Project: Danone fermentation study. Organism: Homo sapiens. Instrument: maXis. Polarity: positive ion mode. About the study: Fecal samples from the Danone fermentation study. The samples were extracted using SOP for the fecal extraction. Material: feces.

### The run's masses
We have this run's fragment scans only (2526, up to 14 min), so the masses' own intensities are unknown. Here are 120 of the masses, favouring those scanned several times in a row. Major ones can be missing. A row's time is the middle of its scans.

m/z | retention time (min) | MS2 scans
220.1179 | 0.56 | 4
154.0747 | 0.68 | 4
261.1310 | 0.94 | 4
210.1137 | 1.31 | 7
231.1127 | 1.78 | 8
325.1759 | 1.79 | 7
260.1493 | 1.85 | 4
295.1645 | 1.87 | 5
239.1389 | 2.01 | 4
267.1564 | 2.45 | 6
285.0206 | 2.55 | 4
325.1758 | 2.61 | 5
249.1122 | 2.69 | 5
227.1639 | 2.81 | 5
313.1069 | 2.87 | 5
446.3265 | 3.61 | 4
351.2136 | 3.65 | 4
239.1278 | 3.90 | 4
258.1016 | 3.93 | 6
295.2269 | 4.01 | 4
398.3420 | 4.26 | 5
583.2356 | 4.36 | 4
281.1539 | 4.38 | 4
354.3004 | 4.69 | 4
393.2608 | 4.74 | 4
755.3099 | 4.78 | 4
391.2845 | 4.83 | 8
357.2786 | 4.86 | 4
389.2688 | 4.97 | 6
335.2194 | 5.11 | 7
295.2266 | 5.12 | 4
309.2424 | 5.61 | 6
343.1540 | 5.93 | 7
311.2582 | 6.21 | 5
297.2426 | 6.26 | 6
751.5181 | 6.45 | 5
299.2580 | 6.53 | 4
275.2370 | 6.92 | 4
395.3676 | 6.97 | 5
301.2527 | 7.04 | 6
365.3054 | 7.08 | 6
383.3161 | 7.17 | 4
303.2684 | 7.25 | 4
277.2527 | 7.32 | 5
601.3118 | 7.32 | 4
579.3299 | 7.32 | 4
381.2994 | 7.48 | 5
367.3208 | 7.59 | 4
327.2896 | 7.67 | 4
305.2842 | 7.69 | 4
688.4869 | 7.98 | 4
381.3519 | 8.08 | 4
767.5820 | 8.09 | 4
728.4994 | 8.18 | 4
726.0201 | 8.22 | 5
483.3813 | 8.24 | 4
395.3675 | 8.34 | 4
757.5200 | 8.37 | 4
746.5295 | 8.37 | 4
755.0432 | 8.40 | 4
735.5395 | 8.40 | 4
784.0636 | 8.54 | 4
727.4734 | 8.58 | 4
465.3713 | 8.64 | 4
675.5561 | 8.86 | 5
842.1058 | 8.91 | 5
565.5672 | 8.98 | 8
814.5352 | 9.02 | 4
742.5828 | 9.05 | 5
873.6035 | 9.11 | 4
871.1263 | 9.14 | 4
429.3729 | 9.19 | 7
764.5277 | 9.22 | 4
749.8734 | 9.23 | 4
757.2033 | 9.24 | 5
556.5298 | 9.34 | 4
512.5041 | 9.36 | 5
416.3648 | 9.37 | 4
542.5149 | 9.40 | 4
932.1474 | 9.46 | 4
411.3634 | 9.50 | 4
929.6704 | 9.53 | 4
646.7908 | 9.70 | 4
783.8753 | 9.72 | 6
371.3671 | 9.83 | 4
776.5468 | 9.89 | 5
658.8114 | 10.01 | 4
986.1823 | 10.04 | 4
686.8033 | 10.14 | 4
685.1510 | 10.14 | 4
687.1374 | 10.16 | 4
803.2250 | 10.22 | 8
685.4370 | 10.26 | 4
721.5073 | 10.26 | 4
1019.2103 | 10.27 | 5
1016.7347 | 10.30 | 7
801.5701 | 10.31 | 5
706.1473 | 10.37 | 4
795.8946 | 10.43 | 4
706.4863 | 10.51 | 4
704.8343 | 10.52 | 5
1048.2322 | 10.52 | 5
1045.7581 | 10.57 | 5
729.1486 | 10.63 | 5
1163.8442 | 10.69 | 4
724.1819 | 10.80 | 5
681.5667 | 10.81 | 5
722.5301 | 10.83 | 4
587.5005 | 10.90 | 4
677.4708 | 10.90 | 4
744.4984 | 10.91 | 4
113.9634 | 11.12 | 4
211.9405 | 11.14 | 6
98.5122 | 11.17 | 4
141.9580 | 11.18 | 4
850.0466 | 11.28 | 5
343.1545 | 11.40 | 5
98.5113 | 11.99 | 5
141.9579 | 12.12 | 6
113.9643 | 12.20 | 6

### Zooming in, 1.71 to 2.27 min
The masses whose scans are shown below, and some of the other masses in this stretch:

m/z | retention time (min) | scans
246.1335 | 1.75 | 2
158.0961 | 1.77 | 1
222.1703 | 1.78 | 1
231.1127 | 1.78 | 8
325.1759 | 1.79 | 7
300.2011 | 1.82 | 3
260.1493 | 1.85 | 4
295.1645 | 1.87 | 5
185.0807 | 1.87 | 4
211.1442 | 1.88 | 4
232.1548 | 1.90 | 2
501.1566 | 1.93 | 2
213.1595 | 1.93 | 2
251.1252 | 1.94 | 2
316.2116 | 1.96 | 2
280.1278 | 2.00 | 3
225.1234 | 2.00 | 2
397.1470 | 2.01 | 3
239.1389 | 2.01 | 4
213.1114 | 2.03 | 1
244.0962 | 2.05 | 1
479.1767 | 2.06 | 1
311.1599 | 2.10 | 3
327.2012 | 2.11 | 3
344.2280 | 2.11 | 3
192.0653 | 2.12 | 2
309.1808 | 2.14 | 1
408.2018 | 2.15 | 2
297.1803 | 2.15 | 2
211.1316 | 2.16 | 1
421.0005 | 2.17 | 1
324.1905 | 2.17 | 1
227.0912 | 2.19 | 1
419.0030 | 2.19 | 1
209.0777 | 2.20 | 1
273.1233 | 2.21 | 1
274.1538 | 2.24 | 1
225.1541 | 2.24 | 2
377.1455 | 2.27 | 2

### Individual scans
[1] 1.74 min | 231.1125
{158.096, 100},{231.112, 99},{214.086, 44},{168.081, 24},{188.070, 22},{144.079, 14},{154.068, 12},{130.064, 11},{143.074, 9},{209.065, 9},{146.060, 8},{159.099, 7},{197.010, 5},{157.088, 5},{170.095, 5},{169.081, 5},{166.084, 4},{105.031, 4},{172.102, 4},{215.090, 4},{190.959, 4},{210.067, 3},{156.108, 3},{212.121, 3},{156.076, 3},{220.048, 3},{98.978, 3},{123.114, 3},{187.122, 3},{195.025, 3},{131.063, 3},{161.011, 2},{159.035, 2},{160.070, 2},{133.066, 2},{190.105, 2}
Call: Formula C13H14N2O2, ion [M+H]+. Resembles Tetrahydroharman-3-carboxylic acid (CC1NC(C(=O)O)Cc2c1[nH]c1ccccc21) but not peak for peak; possibly an isomer. Belongs to Alkaloids and derivatives > Harmala alkaloids.

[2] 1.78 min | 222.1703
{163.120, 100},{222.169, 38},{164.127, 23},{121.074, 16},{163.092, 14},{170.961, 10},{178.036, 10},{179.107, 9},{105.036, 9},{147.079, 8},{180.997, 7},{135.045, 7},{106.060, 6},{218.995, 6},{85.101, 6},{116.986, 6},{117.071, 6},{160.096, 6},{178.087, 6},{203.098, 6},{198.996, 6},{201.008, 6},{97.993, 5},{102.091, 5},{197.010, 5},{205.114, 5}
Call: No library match. Tentative formulas, best first: C10H24NO4+ 0.19. Fragments with one fitting formula: 164.127 C7H18NO3+, 85.101 C6H13+.

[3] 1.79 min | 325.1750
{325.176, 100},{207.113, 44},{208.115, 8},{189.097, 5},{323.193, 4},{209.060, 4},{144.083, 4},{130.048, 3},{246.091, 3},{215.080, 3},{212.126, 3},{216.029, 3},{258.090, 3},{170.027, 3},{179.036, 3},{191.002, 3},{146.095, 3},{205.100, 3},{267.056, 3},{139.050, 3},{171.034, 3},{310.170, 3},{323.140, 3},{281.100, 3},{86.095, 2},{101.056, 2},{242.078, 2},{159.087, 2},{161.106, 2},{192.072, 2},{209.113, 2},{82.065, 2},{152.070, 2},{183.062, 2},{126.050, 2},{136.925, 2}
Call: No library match. No confident formula. Fragments with one fitting formula: 161.106 C10H13N2+, 139.050 C6H7N2O2+, 82.065 C5H8N+.

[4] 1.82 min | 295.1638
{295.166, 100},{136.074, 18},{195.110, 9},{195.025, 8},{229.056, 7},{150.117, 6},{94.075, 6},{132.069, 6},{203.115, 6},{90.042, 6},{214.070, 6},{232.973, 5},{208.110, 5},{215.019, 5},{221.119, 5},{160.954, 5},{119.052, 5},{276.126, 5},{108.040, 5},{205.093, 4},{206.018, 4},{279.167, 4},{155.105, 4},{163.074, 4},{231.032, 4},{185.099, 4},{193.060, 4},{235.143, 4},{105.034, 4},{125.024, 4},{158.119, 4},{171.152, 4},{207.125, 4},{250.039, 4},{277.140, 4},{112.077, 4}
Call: Best ion formula, uncertain: C15H23N2O4+. This scan alone may not settle the call.

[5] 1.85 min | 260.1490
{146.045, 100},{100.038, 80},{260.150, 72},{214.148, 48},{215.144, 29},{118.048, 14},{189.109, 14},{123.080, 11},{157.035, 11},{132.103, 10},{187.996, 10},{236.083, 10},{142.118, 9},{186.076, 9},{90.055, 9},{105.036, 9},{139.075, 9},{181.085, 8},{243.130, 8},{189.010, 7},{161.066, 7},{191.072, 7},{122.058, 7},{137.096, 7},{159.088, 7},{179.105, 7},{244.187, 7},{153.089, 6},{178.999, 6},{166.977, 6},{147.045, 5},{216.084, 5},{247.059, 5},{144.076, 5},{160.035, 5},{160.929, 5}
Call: Fragments: 186.076 C8H12NO4+, 146.045 C5H8NO4+, 123.080 C8H11O+, 100.038 C4H6NO2+. Composition C12H22NO5+; not identified further. Likely class: Carboxylic acids and derivatives.

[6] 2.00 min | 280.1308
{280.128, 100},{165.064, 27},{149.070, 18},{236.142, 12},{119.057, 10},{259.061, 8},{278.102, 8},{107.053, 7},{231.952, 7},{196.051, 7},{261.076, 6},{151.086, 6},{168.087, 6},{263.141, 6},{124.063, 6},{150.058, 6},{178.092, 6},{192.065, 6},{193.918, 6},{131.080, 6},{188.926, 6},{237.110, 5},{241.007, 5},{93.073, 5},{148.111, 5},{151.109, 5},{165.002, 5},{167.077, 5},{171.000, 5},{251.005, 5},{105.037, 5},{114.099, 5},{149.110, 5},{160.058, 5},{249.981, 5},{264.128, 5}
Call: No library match. No confident formula. Neutral losses: CO2 to 236.142.

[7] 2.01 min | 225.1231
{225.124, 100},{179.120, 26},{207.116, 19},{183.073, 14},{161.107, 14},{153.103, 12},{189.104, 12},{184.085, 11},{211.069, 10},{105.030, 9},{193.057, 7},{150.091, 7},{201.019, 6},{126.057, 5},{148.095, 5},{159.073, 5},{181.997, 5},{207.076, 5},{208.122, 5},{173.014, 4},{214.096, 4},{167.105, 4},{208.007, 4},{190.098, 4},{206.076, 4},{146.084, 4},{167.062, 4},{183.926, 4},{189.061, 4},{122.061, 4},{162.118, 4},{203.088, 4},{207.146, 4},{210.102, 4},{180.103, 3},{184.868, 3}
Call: Best ion formula, uncertain: C11H17N2O3+.

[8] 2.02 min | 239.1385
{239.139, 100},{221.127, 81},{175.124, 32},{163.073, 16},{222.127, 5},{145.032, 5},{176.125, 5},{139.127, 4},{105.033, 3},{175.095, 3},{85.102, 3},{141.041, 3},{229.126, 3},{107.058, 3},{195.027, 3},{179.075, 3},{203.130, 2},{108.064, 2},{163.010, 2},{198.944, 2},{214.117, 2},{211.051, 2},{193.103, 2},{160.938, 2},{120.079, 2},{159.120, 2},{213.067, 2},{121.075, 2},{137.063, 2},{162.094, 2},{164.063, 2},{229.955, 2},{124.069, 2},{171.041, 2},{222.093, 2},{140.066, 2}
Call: Composition C12H19N2O3+; not identified further. This scan alone may not settle the call.

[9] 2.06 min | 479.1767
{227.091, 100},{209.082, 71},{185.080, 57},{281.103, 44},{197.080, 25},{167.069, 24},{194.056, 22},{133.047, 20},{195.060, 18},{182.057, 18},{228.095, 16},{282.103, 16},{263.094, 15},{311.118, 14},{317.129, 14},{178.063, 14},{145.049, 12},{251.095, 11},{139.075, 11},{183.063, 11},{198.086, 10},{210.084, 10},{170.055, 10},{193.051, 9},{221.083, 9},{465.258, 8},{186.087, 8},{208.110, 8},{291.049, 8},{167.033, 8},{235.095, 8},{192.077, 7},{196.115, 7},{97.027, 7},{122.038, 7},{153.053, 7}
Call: Assigned product ions: 281.103 C14H17O6+, 227.091 C11H15O5+, 209.082 C11H13O4+, 197.080 C10H13O4+, 185.080 C9H13O4+, 167.069 C9H11O3+. Formula C20H30O13, ion [M+H]+. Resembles Kelampayoside A (COc1cc(OC2OC(COC3OCC(O)(CO)C3O)C(O)C(O)C2O)cc(OC)c1OC) but not peak for peak; possibly an isomer. The spectrum does not separate it from 2-[(3,4,5-trihydroxyoxan-2-yl)oxymethyl]-6-(3,4,5-trimethoxyphenoxy)oxane-3,4,5-triol (COc1cc(OC2OC(COC3OCC(O)C(O)C3O)C(O)C(O)C2O)cc(OC)c1OC). Belongs to Organooxygen compounds.

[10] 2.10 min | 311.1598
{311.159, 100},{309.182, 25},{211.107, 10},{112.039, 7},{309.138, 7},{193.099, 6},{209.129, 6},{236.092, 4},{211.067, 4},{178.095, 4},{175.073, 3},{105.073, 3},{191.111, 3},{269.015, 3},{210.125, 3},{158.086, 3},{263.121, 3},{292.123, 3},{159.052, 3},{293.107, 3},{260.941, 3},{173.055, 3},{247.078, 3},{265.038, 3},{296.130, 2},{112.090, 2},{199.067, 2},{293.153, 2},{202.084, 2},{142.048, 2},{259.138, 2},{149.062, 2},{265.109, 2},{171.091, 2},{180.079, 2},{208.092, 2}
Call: Best ion formula, uncertain: C15H23N2O5+. The call may need more than this one scan.

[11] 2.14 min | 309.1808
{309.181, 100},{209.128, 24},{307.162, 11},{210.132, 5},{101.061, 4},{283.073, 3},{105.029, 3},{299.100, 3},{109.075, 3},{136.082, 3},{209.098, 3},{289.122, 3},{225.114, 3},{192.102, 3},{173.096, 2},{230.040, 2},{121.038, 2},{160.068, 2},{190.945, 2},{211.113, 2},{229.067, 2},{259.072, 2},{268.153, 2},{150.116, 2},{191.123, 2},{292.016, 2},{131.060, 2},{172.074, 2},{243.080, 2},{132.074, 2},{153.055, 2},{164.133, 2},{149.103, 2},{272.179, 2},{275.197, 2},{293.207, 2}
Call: Ion C16H25N2O4+, likely [M+H]+ of C16H24N2O4; structure open.
Possible structures for C16H24N2O4 [M+H]+ (probability):
  COCC(NC(=O)OC(C)(C)C)C(=O)NCc1ccccc1: 0.11
  none of these: 0.89

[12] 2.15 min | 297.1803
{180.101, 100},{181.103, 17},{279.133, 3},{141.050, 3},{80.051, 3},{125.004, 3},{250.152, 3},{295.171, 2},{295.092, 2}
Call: Best ion formula, uncertain: C15H25N2O4+. Another ion of the same compound would help confirm this.

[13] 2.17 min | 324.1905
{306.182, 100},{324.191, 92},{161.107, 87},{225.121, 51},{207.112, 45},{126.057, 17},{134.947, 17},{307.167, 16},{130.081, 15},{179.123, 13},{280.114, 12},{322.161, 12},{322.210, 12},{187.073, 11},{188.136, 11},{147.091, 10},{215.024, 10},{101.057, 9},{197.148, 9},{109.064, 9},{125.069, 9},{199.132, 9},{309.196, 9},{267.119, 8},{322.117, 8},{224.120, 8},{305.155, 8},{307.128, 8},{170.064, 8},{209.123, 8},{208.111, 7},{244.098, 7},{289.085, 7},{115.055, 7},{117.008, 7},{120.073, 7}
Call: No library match. No confident formula. Fragments with one fitting formula: 161.107 C10H13N2+, 147.091 C9H11N2+.

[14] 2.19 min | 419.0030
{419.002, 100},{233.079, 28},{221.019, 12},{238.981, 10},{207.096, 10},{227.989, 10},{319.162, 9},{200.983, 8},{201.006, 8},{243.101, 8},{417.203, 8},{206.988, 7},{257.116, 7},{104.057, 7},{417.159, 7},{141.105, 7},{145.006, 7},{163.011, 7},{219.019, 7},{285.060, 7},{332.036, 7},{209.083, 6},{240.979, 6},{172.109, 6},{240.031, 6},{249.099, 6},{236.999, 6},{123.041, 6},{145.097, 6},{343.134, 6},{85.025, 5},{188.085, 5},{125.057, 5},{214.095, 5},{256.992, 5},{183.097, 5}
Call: Composition C12H19Cl3NaO8+; not identified further. This scan alone may not settle the call.

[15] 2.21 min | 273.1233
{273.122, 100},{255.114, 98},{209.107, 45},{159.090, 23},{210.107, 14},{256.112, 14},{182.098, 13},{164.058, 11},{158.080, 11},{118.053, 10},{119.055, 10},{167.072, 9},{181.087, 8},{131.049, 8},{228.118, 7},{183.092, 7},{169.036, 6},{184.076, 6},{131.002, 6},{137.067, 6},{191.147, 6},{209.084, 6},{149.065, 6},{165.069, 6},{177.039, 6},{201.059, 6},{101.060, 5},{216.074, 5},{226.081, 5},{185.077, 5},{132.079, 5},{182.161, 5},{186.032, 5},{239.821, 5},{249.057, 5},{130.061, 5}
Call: Fragments: 209.107 C14H13N2+, 184.076 C12H10NO+, 183.092 C12H11N2+, 131.049 C9H7O+. Best ion formula, uncertain: C15H17N2O3+.

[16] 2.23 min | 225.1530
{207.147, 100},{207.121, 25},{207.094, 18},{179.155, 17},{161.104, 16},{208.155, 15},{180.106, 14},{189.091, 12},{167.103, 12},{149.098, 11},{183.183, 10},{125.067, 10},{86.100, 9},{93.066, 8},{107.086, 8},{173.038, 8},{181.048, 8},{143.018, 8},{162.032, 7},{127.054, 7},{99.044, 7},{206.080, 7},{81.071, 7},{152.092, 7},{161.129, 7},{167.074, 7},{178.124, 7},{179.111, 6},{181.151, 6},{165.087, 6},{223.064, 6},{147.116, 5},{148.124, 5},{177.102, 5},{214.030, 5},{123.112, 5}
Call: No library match. No confident formula.

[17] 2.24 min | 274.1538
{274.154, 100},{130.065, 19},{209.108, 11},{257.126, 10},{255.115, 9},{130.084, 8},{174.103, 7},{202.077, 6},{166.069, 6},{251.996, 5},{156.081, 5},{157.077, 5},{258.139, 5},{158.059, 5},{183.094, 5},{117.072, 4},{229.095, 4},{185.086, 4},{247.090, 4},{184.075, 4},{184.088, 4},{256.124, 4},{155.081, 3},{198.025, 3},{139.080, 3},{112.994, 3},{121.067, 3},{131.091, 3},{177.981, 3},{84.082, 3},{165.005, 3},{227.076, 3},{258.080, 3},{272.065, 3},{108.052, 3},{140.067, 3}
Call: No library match. No confident formula. Neutral losses: NH3 to 257.126, C2H7N to 229.095. Fragments with one fitting formula: 156.081 C11H10N+, 130.065 C9H8N+.

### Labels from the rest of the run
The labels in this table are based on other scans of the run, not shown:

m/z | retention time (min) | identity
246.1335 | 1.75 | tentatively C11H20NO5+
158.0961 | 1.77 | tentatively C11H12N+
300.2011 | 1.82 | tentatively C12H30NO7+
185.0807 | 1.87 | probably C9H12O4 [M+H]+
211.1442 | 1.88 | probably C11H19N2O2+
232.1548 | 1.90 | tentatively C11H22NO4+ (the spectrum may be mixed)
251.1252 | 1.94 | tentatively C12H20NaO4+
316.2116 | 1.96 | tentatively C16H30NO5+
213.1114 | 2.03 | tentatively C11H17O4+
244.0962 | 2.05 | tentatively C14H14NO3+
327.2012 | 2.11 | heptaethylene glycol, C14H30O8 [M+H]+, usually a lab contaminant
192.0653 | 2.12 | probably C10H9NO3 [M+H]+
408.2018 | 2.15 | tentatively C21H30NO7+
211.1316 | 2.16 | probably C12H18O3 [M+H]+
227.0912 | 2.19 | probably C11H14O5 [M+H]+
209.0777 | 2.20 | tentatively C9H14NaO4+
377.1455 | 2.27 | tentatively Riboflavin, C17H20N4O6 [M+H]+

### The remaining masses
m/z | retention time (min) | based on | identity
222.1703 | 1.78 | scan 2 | not assigned
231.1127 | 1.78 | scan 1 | tentatively Tetrahydroharman-3-carboxylic acid or an isomer, C13H14N2O2 [M+H]+
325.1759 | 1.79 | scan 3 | not assigned
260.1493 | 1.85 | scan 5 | C12H22NO5+
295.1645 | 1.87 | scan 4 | tentatively C15H23N2O4+
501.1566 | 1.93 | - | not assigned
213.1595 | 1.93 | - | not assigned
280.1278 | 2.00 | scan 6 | not assigned
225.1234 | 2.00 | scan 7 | tentatively C11H17N2O3+
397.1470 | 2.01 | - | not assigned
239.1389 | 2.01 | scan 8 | probably C12H19N2O3+
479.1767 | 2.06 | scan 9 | tentatively Kelampayoside A or an isomer, C20H30O13 [M+H]+
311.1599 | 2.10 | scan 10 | tentatively C15H23N2O5+
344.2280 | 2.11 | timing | probably [M+NH4]+ of the molecule that gives 327.2012 (heptaethylene glycol), usually a lab contaminant
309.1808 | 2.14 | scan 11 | probably C16H24N2O4 [M+H]+
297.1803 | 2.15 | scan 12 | tentatively C15H25N2O4+
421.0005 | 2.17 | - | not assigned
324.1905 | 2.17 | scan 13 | not assigned
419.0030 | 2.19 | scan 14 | probably C12H19Cl3NaO8+
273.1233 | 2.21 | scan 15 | tentatively C15H17N2O3+
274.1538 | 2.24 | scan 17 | not assigned
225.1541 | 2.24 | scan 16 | not assigned

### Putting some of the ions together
- At 2.11 min, 2 masses probably come from one molecule, heptaethylene glycol (C14H30O8), usually a lab contaminant: 327.2012 [M+H]+ and 344.2280 [M+NH4]+.